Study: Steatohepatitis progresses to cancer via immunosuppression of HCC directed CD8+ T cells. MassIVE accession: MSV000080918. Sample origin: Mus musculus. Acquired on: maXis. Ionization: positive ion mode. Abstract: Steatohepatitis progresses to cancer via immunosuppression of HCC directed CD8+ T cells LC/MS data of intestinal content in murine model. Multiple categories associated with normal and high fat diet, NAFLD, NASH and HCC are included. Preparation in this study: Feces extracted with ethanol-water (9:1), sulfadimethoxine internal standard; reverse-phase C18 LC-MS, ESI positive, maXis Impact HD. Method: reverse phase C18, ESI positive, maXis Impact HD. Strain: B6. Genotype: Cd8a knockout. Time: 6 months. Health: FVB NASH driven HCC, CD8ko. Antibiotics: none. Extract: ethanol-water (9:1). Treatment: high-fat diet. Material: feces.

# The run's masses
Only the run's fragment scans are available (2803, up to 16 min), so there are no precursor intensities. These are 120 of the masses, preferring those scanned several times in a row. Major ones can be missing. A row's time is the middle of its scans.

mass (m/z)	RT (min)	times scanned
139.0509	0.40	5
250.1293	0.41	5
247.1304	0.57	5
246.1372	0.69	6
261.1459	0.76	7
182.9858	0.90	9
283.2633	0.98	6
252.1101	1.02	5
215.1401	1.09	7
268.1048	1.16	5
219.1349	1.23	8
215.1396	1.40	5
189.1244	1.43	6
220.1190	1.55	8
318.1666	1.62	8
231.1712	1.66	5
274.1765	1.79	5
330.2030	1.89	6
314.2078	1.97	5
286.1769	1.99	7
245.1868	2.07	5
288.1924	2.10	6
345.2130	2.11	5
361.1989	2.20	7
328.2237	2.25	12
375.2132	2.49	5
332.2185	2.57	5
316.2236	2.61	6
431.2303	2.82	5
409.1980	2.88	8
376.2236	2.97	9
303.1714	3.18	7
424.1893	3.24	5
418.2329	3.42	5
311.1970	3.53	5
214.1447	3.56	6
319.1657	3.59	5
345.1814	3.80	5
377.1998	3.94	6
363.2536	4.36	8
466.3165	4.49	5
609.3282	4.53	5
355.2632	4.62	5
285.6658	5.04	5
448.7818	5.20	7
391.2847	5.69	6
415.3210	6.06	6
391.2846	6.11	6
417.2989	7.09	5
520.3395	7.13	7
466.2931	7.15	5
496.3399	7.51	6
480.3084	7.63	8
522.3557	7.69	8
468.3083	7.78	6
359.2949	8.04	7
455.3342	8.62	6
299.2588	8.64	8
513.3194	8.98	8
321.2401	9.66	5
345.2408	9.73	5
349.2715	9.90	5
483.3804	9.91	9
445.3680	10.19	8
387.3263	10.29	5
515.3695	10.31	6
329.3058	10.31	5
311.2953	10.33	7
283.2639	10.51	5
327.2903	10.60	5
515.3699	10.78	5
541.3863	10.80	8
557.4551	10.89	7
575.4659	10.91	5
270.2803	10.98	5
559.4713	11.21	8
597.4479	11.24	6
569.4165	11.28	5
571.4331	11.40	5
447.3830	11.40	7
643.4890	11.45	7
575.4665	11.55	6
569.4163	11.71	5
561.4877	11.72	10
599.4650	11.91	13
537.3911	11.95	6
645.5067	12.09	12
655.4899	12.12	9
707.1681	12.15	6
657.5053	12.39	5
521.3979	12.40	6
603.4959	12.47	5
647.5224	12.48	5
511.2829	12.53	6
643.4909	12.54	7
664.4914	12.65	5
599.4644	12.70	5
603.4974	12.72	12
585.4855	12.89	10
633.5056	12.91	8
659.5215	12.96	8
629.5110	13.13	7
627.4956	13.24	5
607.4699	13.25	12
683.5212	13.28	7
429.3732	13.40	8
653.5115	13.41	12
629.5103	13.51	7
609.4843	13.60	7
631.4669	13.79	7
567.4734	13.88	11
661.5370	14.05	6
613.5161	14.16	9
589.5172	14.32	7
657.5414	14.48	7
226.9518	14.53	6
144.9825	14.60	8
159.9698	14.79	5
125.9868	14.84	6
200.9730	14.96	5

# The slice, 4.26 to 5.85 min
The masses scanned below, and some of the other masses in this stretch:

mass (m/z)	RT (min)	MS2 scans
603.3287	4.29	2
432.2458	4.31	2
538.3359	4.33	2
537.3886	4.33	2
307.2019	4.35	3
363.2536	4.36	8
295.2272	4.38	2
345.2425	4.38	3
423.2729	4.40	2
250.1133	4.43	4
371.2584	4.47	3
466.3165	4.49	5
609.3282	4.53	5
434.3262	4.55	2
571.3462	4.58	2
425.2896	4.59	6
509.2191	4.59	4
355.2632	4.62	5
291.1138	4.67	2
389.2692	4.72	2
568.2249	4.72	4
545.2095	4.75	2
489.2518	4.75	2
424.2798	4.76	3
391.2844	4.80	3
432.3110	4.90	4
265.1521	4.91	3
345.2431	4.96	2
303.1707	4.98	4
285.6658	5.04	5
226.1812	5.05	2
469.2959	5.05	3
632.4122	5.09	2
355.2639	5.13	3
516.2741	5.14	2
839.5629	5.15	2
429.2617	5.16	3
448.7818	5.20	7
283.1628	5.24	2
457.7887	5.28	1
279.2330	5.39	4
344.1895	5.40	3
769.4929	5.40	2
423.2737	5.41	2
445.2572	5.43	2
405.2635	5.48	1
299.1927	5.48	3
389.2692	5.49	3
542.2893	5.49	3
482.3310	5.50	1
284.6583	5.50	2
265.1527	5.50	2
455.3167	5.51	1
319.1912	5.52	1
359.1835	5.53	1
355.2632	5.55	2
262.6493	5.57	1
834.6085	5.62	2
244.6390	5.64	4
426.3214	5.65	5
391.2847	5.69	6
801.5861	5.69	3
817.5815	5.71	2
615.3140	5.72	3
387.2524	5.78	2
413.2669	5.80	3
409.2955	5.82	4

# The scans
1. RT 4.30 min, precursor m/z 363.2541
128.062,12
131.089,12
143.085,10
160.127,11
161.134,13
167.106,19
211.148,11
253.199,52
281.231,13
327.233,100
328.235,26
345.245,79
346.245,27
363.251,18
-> Composition C22H35O4+; not identified further.
Peaks:
  143.085 C11H11+
  161.134 C12H17+
  167.106 C10H15O2+
  327.233 C22H31O2+ loss of 2 H2O
  345.245 C22H33O3+ loss of H2O
  363.251 C22H35O4+ precursor

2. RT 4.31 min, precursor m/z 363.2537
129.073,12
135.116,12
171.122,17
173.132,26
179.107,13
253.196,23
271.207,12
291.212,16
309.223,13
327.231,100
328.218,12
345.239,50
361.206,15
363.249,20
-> Composition C22H35O4+; not identified further.
Peaks:
  135.116 C10H15+
  173.132 C13H17+
  179.107 C11H15O2+
  253.196 C19H25+
  271.207 C19H27O+ loss of C3H8O3
  291.212 C22H27+
  309.223 C22H29O+ loss of 3 H2O
  327.231 C22H31O2+ loss of 2 H2O

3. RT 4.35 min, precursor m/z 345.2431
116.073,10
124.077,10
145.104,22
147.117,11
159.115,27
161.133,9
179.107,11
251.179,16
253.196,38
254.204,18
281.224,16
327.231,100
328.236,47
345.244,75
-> Composition C22H33O3+; not identified further.
Peaks:
  147.117 C11H15+
  161.133 C12H17+
  179.107 C11H15O2+
  251.179 C19H23+
  253.196 C19H25+ loss of C3H8O3
  327.231 C22H31O2+ loss of H2O
  345.244 C22H33O3+ precursor

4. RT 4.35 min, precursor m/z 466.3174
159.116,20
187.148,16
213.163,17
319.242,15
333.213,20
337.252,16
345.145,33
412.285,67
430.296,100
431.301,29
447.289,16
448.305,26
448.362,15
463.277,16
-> Composition C26H44NO6+; not identified further.
Peaks:
  187.148 C14H19+
  213.163 C16H21+
  319.242 C24H31+
  337.252 C24H33O+
  412.285 C26H38NO3+ loss of 3 H2O
  430.296 C26H40NO4+ loss of 2 H2O
  448.305 C26H42NO5+ loss of H2O

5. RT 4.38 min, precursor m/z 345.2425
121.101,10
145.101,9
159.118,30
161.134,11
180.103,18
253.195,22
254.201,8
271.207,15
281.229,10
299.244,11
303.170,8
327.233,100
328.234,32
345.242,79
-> Composition C22H33O3+; not identified further.
Peaks:
  121.101 C9H13+
  145.101 C11H13+
  159.118 C12H15+
  161.134 C12H17+
  253.195 C19H25+ loss of C3H8O3
  271.207 C19H27O+ loss of C3H6O2
  281.229 C21H29+ loss of CH2O2 + H2O
  327.233 C22H31O2+ loss of H2O
  345.242 C22H33O3+ precursor

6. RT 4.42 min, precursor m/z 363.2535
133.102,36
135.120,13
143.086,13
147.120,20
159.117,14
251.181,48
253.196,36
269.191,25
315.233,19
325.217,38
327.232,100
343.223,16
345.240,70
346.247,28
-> Composition C22H35O4+; not identified further.
Peaks:
  133.102 C10H13+
  143.086 C11H11+
  159.117 C12H15+
  251.181 C19H23+
  253.196 C19H25+
  269.191 C19H25O+
  315.233 C21H31O2+ loss of CH4O2
  327.232 C22H31O2+ loss of 2 H2O

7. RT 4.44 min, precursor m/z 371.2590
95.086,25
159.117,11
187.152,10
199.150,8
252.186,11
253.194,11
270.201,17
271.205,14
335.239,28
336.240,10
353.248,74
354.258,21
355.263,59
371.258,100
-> Composition C24H35O3+; not identified further. Likely class: Steroids and steroid derivatives.
Peaks:
  95.086 C7H11+
  159.117 C12H15+
  199.150 C15H19+
  253.194 C19H25+
  271.205 C19H27O+
  335.239 C24H31O+ loss of 2 H2O
  353.248 C24H33O2+ loss of H2O
  371.258 C24H35O3+ precursor

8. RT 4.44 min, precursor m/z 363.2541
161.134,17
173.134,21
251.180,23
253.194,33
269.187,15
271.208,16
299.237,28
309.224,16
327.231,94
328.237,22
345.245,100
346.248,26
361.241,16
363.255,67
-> Composition C22H35O4+; not identified further.
Peaks:
  161.134 C12H17+
  173.134 C13H17+
  251.180 C19H23+
  253.194 C19H25+
  271.208 C19H27O+ loss of C3H8O3
  299.237 C21H31O+ loss of CH2O2 + H2O
  309.224 C22H29O+ loss of 3 H2O
  327.231 C22H31O2+ loss of 2 H2O
  345.245 C22H33O3+ loss of H2O
  363.255 C22H35O4+ precursor

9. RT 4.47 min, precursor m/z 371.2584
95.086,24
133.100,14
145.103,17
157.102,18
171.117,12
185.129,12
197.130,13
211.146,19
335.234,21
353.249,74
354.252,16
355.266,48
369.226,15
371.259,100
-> Composition C24H35O3+; not identified further.
Peaks:
  95.086 C7H11+
  145.103 C11H13+
  157.102 C12H13+
  171.117 C13H15+
  353.249 C24H33O2+ loss of H2O
  371.259 C24H35O3+ precursor

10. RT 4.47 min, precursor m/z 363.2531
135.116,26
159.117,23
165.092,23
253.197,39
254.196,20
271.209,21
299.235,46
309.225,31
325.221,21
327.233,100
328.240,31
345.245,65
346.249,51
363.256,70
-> Composition C22H35O4+; not identified further.
Peaks:
  135.116 C10H15+
  159.117 C12H15+
  165.092 C10H13O2+
  253.197 C19H25+
  271.209 C19H27O+ loss of C3H8O3
  299.235 C21H31O+ loss of CH2O2 + H2O
  309.225 C22H29O+ loss of 3 H2O
  327.233 C22H31O2+ loss of 2 H2O
  345.245 C22H33O3+ loss of H2O
  363.256 C22H35O4+ precursor

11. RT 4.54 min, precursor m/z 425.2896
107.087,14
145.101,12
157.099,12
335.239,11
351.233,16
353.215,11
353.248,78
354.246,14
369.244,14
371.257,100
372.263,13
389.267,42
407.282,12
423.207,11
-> Composition C24H41O6+; not identified further. Likely class: Steroids and steroid derivatives.
Peaks:
  107.087 C8H11+
  145.101 C11H13+
  335.239 C24H31O+
  353.248 C24H33O2+
  371.257 C24H35O3+ loss of 3 H2O
  389.267 C24H37O4+ loss of 2 H2O
  407.282 C24H39O5+ loss of H2O
Ranked candidates for C24H40O6 [M+H]+:
  CC(CCC(=O)O)C1CCC2C3C(O)C(O)C4CCC(O)CC4(C)C3CC(O)C12C: 4%
  CC(CCC(=O)O)C1CCC2C3C(O)CC4CCC(O)C(O)C4(C)C3CC(O)C12C: 4%
  CC(CCC(=O)O)C1CCC2C3C(O)CC4(O)CC(O)CCC4(C)C3CC(O)C12C: 3%
  not listed: 89%

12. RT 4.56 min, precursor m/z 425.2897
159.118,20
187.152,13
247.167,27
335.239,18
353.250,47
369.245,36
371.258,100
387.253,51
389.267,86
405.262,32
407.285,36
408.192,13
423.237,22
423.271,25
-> Ion C24H41O6+, likely [M+H]+ of C24H40O6; structure open.
Peaks:
  159.118 C12H15+
  335.239 C24H31O+
  353.250 C24H33O2+
  371.258 C24H35O3+ loss of 3 H2O
  389.267 C24H37O4+ loss of 2 H2O
  407.285 C24H39O5+ loss of H2O

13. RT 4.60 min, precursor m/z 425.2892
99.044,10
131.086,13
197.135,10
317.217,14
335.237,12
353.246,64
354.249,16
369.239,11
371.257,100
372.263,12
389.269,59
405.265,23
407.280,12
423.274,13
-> Ion C24H41O6+, likely [M+H]+ of C24H40O6; structure open.
Peaks:
  99.044 C5H7O2+
  131.086 C10H11+
  197.135 C15H17+
  335.237 C24H31O+
  353.246 C24H33O2+
  371.257 C24H35O3+ loss of 3 H2O
  389.269 C24H37O4+ loss of 2 H2O
  407.280 C24H39O5+ loss of H2O

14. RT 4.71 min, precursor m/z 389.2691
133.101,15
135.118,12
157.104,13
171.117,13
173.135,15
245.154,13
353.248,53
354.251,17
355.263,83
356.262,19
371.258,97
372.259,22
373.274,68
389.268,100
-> Composition C24H37O4+; not identified further.
Peaks:
  133.101 C10H13+
  135.118 C10H15+
  171.117 C13H15+
  245.154 C16H21O2+
  353.248 C24H33O2+ loss of 2 H2O
  371.258 C24H35O3+ loss of H2O
  389.268 C24H37O4+ precursor

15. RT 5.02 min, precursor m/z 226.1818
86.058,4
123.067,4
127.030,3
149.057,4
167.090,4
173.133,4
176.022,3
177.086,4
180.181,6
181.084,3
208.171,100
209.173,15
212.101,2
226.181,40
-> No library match. Formula candidates: C13H24NO2+ 0.71. If right, neutral C13H23NO2, [M+H]+. Neutral losses: H2O to 208.171.

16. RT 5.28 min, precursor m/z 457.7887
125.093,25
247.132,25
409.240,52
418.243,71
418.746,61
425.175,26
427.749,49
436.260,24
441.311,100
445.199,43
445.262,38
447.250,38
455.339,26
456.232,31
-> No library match. Formula: undetermined.

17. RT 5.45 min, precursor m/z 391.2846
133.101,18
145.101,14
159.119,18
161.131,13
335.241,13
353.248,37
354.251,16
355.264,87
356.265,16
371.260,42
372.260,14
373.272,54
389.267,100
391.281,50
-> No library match. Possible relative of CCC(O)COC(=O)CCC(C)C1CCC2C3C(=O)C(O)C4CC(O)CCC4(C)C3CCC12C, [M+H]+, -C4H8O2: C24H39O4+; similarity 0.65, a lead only. Formula candidates: C24H39O4+ 0.90. Under C24H39O4+: peaks explained: 373.272 C24H37O3+, 355.264 C24H35O2+, 159.119 C12H15+, 145.101 C11H13+, 133.101 C10H13+. Neutral losses: H2O to 373.272, 2 H2O to 355.264.

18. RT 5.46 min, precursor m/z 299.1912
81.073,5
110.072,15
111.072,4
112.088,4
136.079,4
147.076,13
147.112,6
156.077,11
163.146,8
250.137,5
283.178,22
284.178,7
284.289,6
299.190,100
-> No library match. Formula: undetermined. Low-mass fragments fit 147.112 C6H15N2O2+.

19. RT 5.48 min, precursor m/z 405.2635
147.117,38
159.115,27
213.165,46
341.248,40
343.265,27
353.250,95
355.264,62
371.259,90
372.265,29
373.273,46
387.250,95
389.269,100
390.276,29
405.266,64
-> Tentative composition C24H37O5+.

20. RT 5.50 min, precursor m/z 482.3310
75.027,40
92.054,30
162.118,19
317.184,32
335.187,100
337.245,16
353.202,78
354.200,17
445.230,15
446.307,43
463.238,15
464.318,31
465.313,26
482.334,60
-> Composition C27H48NO4S+; not identified further. This scan alone may not settle the call.
Peaks:
  75.027 C3H7S+
  92.054 C3H10NS+
  446.307 C27H44NO2S+ loss of 2 H2O
  464.318 C27H46NO3S+ loss of H2O
  482.334 C27H48NO4S+ precursor

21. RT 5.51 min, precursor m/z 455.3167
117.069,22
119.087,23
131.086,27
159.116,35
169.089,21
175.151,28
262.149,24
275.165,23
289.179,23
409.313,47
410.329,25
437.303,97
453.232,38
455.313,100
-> Tentative composition C29H43O4+.

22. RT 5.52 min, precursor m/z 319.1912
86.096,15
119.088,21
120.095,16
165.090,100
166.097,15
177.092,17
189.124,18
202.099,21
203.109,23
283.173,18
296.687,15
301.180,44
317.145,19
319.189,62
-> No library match. Formula: undetermined. Neutral losses: H2O to 301.180. Low-mass fragments fit 86.096 C5H12N+.

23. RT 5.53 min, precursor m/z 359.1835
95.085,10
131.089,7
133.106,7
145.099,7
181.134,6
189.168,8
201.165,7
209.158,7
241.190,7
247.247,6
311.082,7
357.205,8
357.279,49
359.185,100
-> Tentative composition C19H28NaO5+. This ion alone may not settle the call.

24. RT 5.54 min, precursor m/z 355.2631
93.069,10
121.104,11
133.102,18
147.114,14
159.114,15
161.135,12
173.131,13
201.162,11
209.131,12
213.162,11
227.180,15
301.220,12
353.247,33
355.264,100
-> Tentative composition C24H35O2+. Possibly formed in the source.

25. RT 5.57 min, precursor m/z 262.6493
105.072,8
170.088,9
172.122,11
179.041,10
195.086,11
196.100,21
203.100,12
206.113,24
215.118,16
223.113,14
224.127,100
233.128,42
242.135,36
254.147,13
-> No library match. Formula: undetermined.

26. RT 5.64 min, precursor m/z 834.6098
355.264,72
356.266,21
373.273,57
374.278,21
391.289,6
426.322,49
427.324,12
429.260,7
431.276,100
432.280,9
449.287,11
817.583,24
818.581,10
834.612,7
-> Composition C48H84NO10+; not identified further.
Peaks:
  355.264 C24H35O2+
  373.273 C24H37O3+
  426.322 C24H44NO5+
  429.260 C33H33+
  431.276 C33H35+
  817.583 C48H81O10+ loss of NH3
  818.581 C47H80NO10+ loss of CH4
  834.612 C48H84NO10+ precursor

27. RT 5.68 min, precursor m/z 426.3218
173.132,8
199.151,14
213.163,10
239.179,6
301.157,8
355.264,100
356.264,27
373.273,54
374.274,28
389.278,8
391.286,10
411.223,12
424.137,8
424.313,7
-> Composition C24H44NO5+; not identified further. Likely class: Steroids and steroid derivatives.
Peaks:
  173.132 C13H17+
  199.151 C15H19+
  213.163 C16H21+
  355.264 C24H35O2+
  373.273 C24H37O3+ loss of 2 H2O + NH3
  374.274 C23H36NO3+
  391.286 C24H39O4+ loss of H2O + NH3

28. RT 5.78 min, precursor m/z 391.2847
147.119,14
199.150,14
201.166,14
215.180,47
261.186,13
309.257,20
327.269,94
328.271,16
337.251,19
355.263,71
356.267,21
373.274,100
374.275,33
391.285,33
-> Tentative: 12-Ketolithocholic acid (C24H38O4, [M+H]+), CC(CCC(=O)O)C1CCC2C3CCC4CC(O)CCC4(C)C3CC(=O)C12C, or a close isomer.
Peaks:
  147.119 C11H15+
  199.150 C15H19+
  201.166 C15H21+
  215.180 C16H23+
  261.186 C17H25O2+
  309.257 C23H33+
  327.269 C23H35O+ loss of CH2O2 + H2O
  337.251 C24H33O+ loss of 3 H2O
  355.263 C24H35O2+ loss of 2 H2O
  373.274 C24H37O3+ loss of H2O
  391.285 C24H39O4+ precursor

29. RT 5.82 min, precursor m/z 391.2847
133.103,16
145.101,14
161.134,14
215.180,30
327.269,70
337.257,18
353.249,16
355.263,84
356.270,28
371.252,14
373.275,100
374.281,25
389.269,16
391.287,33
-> Composition C24H39O4+; not identified further.
Peaks:
  133.103 C10H13+
  145.101 C11H13+
  161.134 C12H17+
  215.180 C16H23+
  327.269 C23H35O+ loss of CH2O2 + H2O
  337.257 C24H33O+ loss of 3 H2O
  355.263 C24H35O2+ loss of 2 H2O
  373.275 C24H37O3+ loss of H2O
  391.287 C24H39O4+ precursor

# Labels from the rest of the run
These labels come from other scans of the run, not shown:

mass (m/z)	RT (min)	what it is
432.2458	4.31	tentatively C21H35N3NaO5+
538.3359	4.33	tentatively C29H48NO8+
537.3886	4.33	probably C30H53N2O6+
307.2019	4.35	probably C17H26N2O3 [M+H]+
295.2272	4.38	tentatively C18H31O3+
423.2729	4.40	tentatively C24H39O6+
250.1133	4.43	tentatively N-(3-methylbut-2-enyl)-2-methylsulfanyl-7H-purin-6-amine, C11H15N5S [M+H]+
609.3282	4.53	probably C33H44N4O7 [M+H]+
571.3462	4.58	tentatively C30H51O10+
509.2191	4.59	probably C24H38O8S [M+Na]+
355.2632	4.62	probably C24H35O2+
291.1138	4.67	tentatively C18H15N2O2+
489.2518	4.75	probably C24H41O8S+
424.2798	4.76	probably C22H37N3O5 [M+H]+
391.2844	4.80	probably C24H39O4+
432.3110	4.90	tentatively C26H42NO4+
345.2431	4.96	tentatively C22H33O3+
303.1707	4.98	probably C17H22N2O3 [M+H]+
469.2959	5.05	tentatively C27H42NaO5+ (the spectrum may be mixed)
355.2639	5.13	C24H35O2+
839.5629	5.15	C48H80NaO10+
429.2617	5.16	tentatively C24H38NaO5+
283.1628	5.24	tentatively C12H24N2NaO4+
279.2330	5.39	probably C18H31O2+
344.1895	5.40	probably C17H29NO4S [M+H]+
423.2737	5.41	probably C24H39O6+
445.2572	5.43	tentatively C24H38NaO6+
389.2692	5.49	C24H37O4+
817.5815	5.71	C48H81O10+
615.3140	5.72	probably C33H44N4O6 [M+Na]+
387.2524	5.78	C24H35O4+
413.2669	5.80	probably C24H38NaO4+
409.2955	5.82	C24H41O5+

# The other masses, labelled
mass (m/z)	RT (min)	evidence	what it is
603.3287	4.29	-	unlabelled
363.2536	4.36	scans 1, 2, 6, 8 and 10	C22H35O4+
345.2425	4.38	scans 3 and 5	C22H33O3+
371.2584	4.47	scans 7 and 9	C24H35O3+
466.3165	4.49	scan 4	C26H44NO6+
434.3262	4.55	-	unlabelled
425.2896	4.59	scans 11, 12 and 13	probably C24H40O6 [M+H]+
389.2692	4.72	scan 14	C24H37O4+
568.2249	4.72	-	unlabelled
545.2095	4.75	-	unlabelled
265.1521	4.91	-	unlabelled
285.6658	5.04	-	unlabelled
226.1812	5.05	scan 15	unlabelled
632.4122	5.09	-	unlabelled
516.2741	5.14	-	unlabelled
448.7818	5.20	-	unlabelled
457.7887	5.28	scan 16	unlabelled
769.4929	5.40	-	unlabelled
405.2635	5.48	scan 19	tentatively C24H37O5+
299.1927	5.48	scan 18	unlabelled
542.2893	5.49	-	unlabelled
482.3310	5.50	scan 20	probably C27H48NO4S+
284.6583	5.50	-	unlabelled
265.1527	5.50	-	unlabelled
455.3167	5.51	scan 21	tentatively C29H43O4+
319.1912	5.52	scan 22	unlabelled
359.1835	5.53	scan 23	tentatively C19H28NaO5+
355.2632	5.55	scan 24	tentatively C24H35O2+
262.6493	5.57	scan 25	unlabelled
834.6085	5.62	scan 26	C48H84NO10+
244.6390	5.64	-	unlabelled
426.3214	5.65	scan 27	C24H44NO5+
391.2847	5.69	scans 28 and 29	tentatively 12-Ketolithocholic acid or an isomer, C24H38O4 [M+H]+
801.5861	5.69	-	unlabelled